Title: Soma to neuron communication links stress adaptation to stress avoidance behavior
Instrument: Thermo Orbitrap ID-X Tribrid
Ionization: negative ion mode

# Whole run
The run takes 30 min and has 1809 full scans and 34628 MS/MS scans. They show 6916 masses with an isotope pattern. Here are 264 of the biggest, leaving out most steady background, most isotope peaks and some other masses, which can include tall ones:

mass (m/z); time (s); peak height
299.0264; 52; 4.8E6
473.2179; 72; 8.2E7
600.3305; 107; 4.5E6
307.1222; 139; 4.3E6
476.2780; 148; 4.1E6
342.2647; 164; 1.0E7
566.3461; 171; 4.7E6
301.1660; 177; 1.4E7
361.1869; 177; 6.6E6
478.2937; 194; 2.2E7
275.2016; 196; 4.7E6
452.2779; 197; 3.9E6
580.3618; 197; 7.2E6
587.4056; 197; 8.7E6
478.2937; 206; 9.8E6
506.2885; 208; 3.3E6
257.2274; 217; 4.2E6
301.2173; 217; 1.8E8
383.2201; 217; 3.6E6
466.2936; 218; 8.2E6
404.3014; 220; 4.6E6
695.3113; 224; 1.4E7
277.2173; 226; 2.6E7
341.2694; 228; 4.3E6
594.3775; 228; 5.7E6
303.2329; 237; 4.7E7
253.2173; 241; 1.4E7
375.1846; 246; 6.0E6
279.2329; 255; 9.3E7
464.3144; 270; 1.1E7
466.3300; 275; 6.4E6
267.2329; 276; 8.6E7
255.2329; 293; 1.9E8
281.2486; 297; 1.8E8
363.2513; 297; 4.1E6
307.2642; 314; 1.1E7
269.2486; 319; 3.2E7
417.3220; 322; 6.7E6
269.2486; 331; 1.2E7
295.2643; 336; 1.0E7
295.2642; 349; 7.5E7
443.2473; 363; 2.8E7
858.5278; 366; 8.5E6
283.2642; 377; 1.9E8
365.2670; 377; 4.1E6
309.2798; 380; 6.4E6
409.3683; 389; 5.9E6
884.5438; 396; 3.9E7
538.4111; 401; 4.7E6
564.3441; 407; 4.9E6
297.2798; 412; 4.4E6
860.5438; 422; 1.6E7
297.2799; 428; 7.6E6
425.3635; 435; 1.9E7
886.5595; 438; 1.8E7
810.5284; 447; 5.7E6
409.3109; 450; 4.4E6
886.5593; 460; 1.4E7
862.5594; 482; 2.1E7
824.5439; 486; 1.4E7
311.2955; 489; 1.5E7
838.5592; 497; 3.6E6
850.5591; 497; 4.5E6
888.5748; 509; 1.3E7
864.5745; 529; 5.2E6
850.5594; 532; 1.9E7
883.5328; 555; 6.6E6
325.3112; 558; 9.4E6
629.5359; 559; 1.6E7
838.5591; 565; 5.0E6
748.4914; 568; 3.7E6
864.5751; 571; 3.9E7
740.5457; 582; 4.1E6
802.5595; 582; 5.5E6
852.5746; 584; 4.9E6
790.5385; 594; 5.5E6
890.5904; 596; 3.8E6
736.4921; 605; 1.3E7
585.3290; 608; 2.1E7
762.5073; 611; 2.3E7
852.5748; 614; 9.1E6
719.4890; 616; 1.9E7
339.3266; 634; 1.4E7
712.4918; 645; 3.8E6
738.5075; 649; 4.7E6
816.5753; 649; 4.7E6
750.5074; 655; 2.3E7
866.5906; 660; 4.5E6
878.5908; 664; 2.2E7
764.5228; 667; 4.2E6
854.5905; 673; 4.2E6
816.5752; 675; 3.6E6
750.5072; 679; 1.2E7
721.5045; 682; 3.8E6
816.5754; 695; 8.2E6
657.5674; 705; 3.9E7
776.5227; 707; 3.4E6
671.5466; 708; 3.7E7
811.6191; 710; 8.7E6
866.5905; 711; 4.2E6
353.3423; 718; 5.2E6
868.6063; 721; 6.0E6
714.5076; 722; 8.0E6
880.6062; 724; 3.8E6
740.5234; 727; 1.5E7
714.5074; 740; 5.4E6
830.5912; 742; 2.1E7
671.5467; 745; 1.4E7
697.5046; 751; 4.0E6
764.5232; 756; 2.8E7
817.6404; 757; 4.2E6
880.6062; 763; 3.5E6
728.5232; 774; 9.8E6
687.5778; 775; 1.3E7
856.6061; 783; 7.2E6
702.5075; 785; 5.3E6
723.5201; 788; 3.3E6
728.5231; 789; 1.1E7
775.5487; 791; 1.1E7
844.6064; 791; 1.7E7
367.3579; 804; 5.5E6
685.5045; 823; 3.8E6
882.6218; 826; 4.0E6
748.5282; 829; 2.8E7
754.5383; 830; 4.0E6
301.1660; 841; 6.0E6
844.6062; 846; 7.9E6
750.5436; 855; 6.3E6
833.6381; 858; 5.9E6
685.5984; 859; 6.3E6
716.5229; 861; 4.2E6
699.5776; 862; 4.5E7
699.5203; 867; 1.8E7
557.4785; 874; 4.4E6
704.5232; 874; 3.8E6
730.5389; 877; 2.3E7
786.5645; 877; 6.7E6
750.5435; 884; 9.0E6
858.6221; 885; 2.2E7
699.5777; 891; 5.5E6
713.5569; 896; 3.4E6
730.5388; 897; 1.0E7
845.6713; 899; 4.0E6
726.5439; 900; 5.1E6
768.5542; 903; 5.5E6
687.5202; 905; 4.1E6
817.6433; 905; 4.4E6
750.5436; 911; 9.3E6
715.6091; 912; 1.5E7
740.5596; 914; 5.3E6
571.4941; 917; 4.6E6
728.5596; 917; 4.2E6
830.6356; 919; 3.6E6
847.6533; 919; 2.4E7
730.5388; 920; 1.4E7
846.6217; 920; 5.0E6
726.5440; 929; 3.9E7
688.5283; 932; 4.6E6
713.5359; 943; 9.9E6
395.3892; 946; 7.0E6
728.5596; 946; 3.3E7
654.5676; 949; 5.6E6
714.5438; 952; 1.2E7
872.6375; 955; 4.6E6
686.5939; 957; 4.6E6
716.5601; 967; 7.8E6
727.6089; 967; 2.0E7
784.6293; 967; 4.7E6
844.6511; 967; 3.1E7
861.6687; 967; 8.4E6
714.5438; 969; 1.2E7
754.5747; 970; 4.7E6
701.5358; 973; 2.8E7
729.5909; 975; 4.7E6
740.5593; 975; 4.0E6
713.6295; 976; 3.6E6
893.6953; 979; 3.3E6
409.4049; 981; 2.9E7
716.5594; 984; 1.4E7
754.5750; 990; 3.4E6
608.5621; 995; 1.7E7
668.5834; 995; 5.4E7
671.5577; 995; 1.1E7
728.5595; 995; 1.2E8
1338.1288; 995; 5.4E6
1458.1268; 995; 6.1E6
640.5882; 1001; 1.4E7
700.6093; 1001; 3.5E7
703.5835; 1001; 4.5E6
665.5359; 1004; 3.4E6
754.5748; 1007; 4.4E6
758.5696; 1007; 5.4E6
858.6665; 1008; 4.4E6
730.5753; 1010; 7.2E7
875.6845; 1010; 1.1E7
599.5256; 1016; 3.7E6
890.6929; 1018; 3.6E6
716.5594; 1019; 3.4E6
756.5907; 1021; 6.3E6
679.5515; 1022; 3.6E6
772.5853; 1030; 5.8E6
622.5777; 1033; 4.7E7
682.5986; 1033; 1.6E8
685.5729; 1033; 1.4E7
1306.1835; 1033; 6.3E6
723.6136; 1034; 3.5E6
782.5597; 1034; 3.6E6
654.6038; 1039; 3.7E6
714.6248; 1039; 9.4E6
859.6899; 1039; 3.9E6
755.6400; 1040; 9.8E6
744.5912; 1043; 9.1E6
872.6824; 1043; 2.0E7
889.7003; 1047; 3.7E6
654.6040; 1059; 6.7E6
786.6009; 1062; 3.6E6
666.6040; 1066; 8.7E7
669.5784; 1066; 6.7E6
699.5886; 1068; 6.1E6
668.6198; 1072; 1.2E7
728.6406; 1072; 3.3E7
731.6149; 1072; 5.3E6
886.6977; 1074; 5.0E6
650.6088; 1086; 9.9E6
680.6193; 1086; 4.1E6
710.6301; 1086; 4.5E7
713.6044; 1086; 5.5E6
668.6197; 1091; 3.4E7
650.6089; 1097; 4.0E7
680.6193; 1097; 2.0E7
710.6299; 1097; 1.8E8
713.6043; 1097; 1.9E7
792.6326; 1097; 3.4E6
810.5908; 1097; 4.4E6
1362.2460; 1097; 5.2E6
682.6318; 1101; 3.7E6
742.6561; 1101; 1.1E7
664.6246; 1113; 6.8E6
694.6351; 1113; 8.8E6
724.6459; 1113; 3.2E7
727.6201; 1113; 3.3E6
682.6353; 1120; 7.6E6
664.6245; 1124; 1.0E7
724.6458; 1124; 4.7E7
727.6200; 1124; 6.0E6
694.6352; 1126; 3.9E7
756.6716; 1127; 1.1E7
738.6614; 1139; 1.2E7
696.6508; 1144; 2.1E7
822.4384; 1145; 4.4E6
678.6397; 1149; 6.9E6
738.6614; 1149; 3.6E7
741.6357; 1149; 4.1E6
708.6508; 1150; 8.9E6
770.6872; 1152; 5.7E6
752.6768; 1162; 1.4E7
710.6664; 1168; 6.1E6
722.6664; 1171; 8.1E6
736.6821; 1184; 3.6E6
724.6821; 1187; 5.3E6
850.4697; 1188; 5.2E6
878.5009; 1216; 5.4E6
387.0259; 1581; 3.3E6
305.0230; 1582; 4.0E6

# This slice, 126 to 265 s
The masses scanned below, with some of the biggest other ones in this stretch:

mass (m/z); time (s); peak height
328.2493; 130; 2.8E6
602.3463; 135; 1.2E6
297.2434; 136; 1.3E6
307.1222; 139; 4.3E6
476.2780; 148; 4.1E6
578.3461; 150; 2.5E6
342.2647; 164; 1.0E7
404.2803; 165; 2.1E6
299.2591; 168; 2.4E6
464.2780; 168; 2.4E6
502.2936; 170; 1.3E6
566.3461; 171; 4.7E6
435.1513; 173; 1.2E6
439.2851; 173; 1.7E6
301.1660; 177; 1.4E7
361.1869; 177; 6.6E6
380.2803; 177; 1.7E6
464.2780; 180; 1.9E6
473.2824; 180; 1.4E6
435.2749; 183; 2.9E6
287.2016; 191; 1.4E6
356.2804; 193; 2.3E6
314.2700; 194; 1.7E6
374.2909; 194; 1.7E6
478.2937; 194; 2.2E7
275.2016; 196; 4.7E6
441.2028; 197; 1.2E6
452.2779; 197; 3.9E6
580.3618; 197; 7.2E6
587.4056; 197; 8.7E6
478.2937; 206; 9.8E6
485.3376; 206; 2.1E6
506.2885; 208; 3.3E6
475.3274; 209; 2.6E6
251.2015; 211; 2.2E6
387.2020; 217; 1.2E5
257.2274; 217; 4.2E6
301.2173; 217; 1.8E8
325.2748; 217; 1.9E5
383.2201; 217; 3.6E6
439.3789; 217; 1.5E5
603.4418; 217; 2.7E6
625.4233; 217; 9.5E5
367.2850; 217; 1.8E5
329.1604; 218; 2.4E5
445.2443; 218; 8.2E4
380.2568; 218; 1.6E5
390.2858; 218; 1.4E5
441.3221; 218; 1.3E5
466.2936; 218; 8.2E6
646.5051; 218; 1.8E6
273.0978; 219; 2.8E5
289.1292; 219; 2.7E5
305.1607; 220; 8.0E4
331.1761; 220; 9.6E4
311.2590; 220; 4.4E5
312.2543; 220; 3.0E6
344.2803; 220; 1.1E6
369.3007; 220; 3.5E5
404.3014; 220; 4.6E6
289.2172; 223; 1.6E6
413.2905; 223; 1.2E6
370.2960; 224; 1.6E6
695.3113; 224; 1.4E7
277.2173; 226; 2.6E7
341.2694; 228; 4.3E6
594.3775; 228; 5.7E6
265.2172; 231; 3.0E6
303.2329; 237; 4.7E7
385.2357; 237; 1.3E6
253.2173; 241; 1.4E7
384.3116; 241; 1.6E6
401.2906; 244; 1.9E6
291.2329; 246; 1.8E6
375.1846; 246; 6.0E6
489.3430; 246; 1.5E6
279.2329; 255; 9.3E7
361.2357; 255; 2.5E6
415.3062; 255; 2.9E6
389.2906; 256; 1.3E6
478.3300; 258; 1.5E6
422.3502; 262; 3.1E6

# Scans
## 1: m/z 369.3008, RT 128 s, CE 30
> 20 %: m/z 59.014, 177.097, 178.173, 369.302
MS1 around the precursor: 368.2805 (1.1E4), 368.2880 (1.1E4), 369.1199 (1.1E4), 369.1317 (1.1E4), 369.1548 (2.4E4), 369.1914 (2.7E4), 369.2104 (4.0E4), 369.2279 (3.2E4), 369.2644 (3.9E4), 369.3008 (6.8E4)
Composition C22H41O4-; not identified further. Estimated probability 0.98.
Peak formulas, by exact mass:
59.014 C2H3O2-
369.302 precursor

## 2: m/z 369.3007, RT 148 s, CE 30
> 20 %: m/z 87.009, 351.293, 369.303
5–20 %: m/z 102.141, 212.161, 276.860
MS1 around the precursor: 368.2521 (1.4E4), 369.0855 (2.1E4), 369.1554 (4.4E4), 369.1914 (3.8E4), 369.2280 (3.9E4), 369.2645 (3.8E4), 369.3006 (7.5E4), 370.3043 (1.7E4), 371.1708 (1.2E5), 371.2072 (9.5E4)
Tentative composition C22H41O4-. The spectrum may be mixed.

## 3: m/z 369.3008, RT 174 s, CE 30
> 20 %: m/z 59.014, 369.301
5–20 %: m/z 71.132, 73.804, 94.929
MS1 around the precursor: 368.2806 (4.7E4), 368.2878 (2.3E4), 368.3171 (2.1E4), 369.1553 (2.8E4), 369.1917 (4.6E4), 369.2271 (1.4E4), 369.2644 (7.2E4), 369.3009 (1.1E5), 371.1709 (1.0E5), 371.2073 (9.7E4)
Composition C22H41O4-; not identified further. This scan alone may not settle the call. The spectrum may be mixed.

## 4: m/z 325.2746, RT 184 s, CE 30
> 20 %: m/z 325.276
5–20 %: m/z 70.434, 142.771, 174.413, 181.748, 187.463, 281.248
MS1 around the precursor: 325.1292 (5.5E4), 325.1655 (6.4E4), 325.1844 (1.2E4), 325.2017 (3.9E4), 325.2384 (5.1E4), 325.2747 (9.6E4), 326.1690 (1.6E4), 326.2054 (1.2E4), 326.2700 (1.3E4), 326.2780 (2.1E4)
Composition C20H37O3-; not identified further. This scan alone may not settle the call. The spectrum may be mixed.

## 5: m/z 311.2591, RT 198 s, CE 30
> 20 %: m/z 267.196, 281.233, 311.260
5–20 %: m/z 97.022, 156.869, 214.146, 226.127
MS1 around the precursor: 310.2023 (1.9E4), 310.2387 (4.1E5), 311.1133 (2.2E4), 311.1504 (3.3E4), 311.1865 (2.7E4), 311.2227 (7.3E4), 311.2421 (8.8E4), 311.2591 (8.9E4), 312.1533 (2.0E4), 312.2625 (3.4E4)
Tentative composition C19H35O3-. This scan alone may not settle the call. The spectrum may be mixed.

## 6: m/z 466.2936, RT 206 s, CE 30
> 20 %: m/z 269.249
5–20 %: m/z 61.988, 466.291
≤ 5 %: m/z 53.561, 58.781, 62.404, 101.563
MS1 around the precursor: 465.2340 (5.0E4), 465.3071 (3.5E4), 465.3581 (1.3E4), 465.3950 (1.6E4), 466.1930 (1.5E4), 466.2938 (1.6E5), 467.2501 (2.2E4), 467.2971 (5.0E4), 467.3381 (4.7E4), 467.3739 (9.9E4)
Likely the lipid LPE 17:0 (C22H46NO7P, [M-H]-). Estimated probability 0.72.
Peak formulas, by exact mass:
269.249 C17H33O2- loss of C5H12NO5P
466.291 precursor

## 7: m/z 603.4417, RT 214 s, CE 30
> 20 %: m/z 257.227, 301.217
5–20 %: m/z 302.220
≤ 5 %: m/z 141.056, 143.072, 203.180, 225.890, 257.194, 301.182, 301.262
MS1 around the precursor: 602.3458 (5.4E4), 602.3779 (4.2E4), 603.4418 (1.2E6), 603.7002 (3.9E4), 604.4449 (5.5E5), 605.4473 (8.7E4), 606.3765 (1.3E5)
Composition C40H59O4-; not identified further. Estimated probability 0.99. Likely class: Fatty Acyls.
Peak formulas, by exact mass:
203.180 C15H23-
257.227 C19H29-
301.217 C20H29O2-

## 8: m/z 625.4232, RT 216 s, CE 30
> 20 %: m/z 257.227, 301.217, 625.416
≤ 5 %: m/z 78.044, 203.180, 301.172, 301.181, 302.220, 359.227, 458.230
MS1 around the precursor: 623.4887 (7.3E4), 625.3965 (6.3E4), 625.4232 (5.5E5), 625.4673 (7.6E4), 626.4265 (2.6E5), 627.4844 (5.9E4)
Composition C40H58NaO4-; not identified further. This ion alone may not settle the call. Estimated probability 0.92.
Peak formulas, by exact mass:
257.227 C19H29-
301.217 C20H29O2-

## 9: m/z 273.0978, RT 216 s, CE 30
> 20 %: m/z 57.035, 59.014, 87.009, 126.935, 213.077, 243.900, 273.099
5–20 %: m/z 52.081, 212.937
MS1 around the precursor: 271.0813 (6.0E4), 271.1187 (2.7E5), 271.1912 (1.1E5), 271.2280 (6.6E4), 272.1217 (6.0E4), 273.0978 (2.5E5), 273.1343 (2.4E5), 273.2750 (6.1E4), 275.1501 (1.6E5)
Composition C12H17O7-; not identified further. Estimated probability 0.99.
Peak formulas, by exact mass:
57.035 C3H5O-
59.014 C2H3O2-
87.009 C3H3O3- loss of C9H14O4
213.077 C10H13O5- loss of C2H4O2
273.099 precursor

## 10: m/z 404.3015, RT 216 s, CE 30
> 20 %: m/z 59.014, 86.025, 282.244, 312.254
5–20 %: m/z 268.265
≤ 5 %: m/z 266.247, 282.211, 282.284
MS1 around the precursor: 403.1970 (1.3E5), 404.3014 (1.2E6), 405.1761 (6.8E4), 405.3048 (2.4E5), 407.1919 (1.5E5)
Composition C21H42NO6-; not identified further. This ion alone may not settle the call. Estimated probability 0.98.
Peak formulas, by exact mass:
59.014 C2H3O2-
86.025 C3H4NO2-
268.265 C17H34NO- loss of C4H8O5
282.244 C17H32NO2- loss of C4H10O4
312.254 C18H34NO3- loss of C3H8O3

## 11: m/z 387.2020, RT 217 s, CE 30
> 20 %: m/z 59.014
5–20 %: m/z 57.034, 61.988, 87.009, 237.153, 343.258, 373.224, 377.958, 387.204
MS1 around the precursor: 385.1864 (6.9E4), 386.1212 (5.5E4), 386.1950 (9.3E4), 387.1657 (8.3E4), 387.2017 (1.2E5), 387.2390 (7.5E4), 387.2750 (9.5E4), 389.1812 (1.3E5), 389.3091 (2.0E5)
Composition C19H31O8-; not identified further. Estimated probability 0.98.
Peak formulas, by exact mass:
57.034 C3H5O-
59.014 C2H3O2-
87.009 C3H3O3-
387.204 precursor

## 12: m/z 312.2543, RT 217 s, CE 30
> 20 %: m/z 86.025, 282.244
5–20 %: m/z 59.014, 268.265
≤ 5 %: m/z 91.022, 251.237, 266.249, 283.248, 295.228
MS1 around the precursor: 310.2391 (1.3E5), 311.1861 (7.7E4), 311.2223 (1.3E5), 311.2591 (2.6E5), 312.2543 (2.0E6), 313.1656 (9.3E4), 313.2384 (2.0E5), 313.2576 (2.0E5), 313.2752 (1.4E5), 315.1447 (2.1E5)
Elutes with scan 10, which has this ion among its fragments, so it may be a piece formed before the scan. Going by this scan only: Composition C18H34NO3-; not identified further. Estimated probability 0.90.
Peak formulas, by exact mass:
59.014 C2H3O2-
86.025 C3H4NO2-
268.265 C17H34NO- loss of CO2
282.244 C17H32NO2- loss of CH2O

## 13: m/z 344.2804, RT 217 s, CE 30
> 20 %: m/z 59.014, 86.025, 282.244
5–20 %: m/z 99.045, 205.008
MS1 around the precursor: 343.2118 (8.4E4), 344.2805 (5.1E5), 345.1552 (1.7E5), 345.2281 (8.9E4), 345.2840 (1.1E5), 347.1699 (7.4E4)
Comes out with scan 10, and together they fit one molecule, C19H39NO4, as [M+CH3COO]- there and [M-H]- here. The ion is then C19H38NO4-.
Peak formulas, by exact mass:
59.014 C2H3O2-
86.025 C3H4NO2-
99.045 C5H7O2-
282.244 C17H32NO2- loss of C2H6O2

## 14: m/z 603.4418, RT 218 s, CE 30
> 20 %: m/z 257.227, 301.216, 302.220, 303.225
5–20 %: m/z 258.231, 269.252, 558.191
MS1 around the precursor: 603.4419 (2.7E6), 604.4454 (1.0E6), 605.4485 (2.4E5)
Composition C40H59O4-; not identified further. Some main peaks are unassigned, so the spectrum may be mixed.

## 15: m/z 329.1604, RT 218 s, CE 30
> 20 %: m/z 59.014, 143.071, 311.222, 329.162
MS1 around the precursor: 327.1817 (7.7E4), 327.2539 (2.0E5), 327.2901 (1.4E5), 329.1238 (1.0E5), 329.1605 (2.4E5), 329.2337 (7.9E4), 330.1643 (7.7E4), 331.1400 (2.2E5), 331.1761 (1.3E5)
Tentative composition C16H25O7-. Estimated probability 0.80.
Peak formulas, by exact mass:
59.014 C2H3O2-
143.071 C7H11O3- loss of C9H14O4
329.162 precursor

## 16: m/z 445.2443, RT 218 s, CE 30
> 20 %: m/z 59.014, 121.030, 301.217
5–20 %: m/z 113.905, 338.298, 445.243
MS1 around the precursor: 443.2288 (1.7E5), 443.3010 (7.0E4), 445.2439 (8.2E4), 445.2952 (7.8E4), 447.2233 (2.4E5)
Tentative composition C22H37O9-. This scan alone may not settle the call. Estimated probability 0.74.
Peak formulas, by exact mass:
59.014 C2H3O2-
121.030 C7H5O2-
301.217 C20H29O2-
445.243 precursor

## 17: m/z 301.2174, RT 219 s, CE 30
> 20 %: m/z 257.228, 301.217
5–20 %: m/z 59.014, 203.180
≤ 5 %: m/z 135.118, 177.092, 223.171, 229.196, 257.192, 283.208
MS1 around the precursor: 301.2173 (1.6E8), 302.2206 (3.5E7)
Lipid FA 20:5 (C20H30O2, [M-H]-); chains and positions are not fixed. Estimated probability 0.91.
Peak formulas, by exact mass:
59.014 C2H3O2-
135.118 C10H15- loss of C10H14O2
203.180 C15H23- loss of C5H6O2
223.171 C14H23O2- loss of C6H6
229.196 C17H25- loss of C3H4O2
257.228 C19H29- loss of CO2
283.208 C20H27O- loss of H2O
301.217 precursor

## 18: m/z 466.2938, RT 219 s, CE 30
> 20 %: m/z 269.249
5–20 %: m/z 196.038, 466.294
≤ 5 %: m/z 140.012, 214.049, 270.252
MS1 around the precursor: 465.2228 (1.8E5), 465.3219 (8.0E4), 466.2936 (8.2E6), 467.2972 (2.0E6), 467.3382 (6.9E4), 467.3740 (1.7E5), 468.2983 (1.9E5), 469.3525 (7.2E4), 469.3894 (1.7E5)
Level 3: LPE 17:0 | C22H46NO7P | [M-H]-.
Peak formulas, by exact mass:
196.038 C5H11NO5P-
269.249 C17H33O2- loss of C5H12NO5P
466.294 precursor

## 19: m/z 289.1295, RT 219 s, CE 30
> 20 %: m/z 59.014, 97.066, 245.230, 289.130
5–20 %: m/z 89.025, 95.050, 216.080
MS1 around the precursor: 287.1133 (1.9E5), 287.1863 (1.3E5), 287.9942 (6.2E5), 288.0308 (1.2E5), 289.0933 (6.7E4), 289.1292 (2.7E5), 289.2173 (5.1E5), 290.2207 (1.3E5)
Composition C13H21O7-; not identified further. This scan alone may not settle the call. Estimated probability 0.97. The spectrum may be mixed.
Peak formulas, by exact mass:
59.014 C2H3O2-
89.025 C3H5O3-
95.050 C6H7O- loss of C7H14O6
97.066 C6H9O- loss of C7H12O6
289.130 precursor

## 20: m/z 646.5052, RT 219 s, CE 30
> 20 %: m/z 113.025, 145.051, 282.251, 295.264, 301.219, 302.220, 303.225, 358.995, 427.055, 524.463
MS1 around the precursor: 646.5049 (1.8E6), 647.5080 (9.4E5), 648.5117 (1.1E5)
Formula: undetermined. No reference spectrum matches.

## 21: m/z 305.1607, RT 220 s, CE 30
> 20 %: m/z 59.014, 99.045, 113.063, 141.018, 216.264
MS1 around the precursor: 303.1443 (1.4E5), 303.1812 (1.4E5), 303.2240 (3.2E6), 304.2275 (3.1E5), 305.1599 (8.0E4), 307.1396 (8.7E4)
Tentative composition C14H25O7-. This scan alone may not settle the call. Estimated probability 0.83.
Peak formulas, by exact mass:
59.014 C2H3O2-
99.045 C5H7O2-

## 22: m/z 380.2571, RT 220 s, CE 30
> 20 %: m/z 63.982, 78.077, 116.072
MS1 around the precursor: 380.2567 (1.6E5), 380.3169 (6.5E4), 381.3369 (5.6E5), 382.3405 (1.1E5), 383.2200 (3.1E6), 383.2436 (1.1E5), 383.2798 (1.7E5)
Elutes with scan 10, and the two masses fit one molecule, C19H39NO4, as [M+CH3COO]- there and [M+Cl]- here. The ion is then C19H39ClNO4-.

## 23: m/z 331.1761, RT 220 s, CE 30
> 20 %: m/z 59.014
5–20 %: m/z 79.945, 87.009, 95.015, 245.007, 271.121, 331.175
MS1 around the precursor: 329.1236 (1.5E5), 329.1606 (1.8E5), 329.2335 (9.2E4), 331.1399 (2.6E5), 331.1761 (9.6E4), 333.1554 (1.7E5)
Composition C16H27O7-; not identified further. Estimated probability 0.98.
Peak formulas, by exact mass:
59.014 C2H3O2-
87.009 C3H3O3-
331.175 precursor

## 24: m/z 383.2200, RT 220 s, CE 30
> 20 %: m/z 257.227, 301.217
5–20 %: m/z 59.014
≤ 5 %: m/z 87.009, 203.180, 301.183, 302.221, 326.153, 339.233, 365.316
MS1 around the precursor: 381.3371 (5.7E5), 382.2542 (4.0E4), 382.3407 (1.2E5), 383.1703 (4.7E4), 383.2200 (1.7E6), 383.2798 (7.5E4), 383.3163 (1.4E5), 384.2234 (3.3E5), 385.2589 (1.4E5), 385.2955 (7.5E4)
Comes out with scan 17, and together they fit one molecule, C20H30O2, as [M-H]- there and [M-H+CH3COONa]- here. Going by this scan only: Tentative composition C24H31O4-. Estimated probability 0.71.
Peak formulas, by exact mass:
59.014 C2H3O2-
203.180 C15H23- loss of C9H8O4
301.217 C20H29O2- loss of C4H2O2
339.233 C23H31O2- loss of CO2

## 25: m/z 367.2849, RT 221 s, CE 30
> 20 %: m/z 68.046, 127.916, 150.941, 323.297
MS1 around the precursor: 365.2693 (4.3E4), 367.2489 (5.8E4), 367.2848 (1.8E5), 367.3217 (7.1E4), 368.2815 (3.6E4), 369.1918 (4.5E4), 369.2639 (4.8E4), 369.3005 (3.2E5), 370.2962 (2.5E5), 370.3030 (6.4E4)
Composition C22H39O4-; not identified further.

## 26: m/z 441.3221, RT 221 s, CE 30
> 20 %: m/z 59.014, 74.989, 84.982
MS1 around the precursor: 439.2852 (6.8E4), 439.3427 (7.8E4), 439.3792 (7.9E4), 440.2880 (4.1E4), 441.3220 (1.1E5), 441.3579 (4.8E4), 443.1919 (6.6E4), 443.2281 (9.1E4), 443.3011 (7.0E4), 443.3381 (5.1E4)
Composition C25H45O6-; not identified further. This ion alone may not settle the call. Estimated probability 0.94.
Peak formulas, by exact mass:
59.014 C2H3O2-

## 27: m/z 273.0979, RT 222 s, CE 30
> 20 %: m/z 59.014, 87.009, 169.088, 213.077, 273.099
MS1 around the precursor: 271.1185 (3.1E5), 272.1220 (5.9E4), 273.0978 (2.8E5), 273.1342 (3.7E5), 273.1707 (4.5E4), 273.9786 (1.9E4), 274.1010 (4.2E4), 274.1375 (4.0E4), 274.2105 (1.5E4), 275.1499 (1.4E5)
Composition C12H17O7-; not identified further. Estimated probability 0.99.
Peak formulas, by exact mass:
59.014 C2H3O2-
87.009 C3H3O3- loss of C9H14O4
169.088 C9H13O3- loss of C3H4O4
213.077 C10H13O5- loss of C2H4O2
273.099 precursor

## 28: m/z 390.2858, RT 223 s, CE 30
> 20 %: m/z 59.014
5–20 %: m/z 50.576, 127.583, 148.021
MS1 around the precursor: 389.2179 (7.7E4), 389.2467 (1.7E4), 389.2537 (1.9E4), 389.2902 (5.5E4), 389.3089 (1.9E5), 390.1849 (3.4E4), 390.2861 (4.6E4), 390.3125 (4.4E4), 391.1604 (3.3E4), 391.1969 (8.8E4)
Comes out with scan 10, and the two masses fit one molecule, C19H39NO4, as [M+CH3COO]- there and [M+HCOO]- here. So this ion is probably C20H40NO6-.
Peak formulas, by exact mass:
59.014 C2H3O2-

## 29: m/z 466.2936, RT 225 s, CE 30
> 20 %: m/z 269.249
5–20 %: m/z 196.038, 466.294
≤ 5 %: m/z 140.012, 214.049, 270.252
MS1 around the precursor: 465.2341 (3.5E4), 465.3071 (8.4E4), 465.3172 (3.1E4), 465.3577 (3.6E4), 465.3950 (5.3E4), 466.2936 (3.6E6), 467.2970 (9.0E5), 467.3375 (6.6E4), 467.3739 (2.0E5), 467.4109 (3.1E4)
lysophosphatidylethanolamine; LPE 17:0; C22H46NO7P; [M-H]-.
Peak formulas, by exact mass:
196.038 C5H11NO5P-
269.249 C17H33O2- loss of C5H12NO5P
466.294 precursor

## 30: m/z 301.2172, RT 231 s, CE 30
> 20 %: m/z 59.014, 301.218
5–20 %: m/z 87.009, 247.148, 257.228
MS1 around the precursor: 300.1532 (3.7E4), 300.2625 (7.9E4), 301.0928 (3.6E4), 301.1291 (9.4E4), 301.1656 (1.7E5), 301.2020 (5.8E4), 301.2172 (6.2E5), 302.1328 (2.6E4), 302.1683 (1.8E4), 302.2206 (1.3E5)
Likely formula C20H30O2 ([M-H]-, ion C20H29O2-). Estimated probability 0.79.
Peak formulas, by exact mass:
59.014 C2H3O2-
257.228 C19H29- loss of CO2
301.218 precursor

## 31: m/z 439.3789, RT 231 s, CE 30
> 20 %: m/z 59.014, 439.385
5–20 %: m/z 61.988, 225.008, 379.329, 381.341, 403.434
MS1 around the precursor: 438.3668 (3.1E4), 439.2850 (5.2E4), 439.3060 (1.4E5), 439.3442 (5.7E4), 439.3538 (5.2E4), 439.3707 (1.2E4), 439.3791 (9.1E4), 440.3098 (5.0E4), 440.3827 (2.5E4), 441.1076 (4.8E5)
Tentative composition C27H51O4-. Estimated probability 0.66. The spectrum may be mixed.
Peak formulas, by exact mass:
59.014 C2H3O2-

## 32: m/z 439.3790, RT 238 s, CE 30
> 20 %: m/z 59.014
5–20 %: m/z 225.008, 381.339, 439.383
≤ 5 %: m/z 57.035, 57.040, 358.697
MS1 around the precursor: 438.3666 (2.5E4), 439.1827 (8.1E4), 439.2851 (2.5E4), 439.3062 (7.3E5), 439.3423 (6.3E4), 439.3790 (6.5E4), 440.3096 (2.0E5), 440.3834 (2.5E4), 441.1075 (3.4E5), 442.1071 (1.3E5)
Tentative composition C27H51O4-. This scan alone may not settle the call. Estimated probability 0.88. The spectrum may be mixed.
Peak formulas, by exact mass:
59.014 C2H3O2-
439.383 precursor

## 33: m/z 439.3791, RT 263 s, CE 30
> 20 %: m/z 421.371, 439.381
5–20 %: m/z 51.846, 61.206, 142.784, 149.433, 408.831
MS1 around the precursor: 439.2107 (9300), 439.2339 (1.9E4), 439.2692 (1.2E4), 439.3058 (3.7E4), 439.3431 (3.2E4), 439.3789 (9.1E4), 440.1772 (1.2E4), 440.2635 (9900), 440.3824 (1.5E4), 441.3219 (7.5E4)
Composition C27H51O4-; not identified further. This scan alone may not settle the call. The spectrum may be mixed.

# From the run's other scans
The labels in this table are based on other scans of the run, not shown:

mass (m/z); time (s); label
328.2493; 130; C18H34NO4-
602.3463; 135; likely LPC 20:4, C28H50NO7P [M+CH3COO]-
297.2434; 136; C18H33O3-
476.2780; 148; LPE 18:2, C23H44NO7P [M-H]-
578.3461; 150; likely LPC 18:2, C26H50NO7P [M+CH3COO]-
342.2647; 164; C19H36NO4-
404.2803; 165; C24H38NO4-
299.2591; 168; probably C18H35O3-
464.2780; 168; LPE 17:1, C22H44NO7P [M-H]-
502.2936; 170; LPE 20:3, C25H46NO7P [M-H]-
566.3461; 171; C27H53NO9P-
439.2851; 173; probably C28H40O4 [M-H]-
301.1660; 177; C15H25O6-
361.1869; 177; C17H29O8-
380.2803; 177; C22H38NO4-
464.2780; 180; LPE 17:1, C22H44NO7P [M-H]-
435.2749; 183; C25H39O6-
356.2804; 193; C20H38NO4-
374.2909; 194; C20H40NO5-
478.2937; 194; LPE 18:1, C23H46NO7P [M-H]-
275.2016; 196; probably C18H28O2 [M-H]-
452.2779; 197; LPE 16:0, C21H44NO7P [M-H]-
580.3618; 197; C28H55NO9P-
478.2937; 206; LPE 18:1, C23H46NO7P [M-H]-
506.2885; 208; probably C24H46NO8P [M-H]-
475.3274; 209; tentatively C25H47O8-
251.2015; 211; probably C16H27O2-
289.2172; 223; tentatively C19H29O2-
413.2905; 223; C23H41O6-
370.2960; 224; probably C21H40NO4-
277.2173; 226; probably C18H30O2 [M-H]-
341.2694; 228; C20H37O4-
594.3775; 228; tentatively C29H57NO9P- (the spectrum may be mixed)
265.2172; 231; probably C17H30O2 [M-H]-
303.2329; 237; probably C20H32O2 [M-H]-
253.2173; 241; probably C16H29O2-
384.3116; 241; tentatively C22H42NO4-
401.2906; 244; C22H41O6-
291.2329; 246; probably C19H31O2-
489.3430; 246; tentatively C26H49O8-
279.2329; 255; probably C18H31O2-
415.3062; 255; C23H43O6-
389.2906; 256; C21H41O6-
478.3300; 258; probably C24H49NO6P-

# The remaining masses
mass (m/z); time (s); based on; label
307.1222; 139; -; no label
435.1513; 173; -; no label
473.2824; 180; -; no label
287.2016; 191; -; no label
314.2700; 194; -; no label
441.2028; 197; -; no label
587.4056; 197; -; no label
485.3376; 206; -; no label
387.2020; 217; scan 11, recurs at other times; C19H31O8- (perhaps background, or a peak's tail)
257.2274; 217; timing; probably an in-source fragment of the molecule that gives 301.2173 (FA 20:5)
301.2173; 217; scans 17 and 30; FA 20:5, C20H30O2 [M-H]-
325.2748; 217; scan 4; probably C20H37O3- (the spectrum may be mixed)
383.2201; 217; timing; probably [M-H+CH3COONa]- of the molecule that gives 301.2173 (FA 20:5)
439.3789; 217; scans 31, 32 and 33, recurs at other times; tentatively C27H51O4- (the spectrum may be mixed) (perhaps background, or a peak's tail)
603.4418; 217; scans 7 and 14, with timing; probably [2M-H]- of the molecule that gives 301.2173 (FA 20:5)
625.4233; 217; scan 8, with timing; probably [2M+Na-2H]- of the molecule that gives 301.2173 (FA 20:5)
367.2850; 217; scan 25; probably C22H39O4-
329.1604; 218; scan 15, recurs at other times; tentatively C16H25O7- (perhaps background, or a peak's tail)
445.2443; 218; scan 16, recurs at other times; tentatively C22H37O9- (perhaps background, or a peak's tail)
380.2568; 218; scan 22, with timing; probably [M+Cl]- of the molecule that gives 404.3014 (C19H39NO4)
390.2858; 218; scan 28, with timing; probably [M+HCOO]- of the molecule that gives 404.3014 (C19H39NO4)
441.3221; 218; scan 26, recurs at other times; probably C25H45O6- (perhaps background, or a peak's tail)
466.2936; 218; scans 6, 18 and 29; likely LPE 17:0, C22H46NO7P [M-H]-
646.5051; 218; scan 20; no label
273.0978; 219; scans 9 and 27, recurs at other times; C12H17O7- (perhaps background, or a peak's tail)
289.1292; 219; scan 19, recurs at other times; probably C13H21O7- (the spectrum may be mixed) (perhaps background, or a peak's tail)
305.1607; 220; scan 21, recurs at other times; tentatively C14H25O7- (perhaps background, or a peak's tail)
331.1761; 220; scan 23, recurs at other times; C16H27O7- (perhaps background, or a peak's tail)
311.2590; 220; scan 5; tentatively C19H35O3- (the spectrum may be mixed)
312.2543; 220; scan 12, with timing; C18H34NO3-, probably an in-source fragment of the molecule that gives 404.3014 (C19H39NO4)
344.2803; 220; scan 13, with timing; probably [M-H]- of the molecule that gives 404.3014 (C19H39NO4)
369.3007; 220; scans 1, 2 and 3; C22H41O4-
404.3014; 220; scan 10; probably C21H42NO6-, which with 344.2803, 390.2858, 380.2568 and 312.2543 fits [M+CH3COO]- of C19H39NO4
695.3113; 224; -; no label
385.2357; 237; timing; probably [M-H+CH3COONa]- of the molecule that gives 303.2329 (C20H32O2)
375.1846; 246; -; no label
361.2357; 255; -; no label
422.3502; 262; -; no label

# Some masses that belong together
- At 217 s, 5 masses probably come from one molecule, FA 20:5 (C20H30O2): 301.2173 [M-H]-, 383.2201 [M-H+CH3COONa]-, 603.4418 [2M-H]-, 625.4233 [2M+Na-2H]- and 257.2274 fragment.
- At 220 s, 5 masses probably come from one molecule, C19H39NO4: 404.3014 [M+CH3COO]-, 344.2803 [M-H]-, 390.2858 [M+HCOO]-, 380.2568 [M+Cl]- and 312.2543 fragment.
- At 237 s, 2 masses probably come from one molecule, C20H32O2: 303.2329 [M-H]- and 385.2357 [M-H+CH3COONa]-.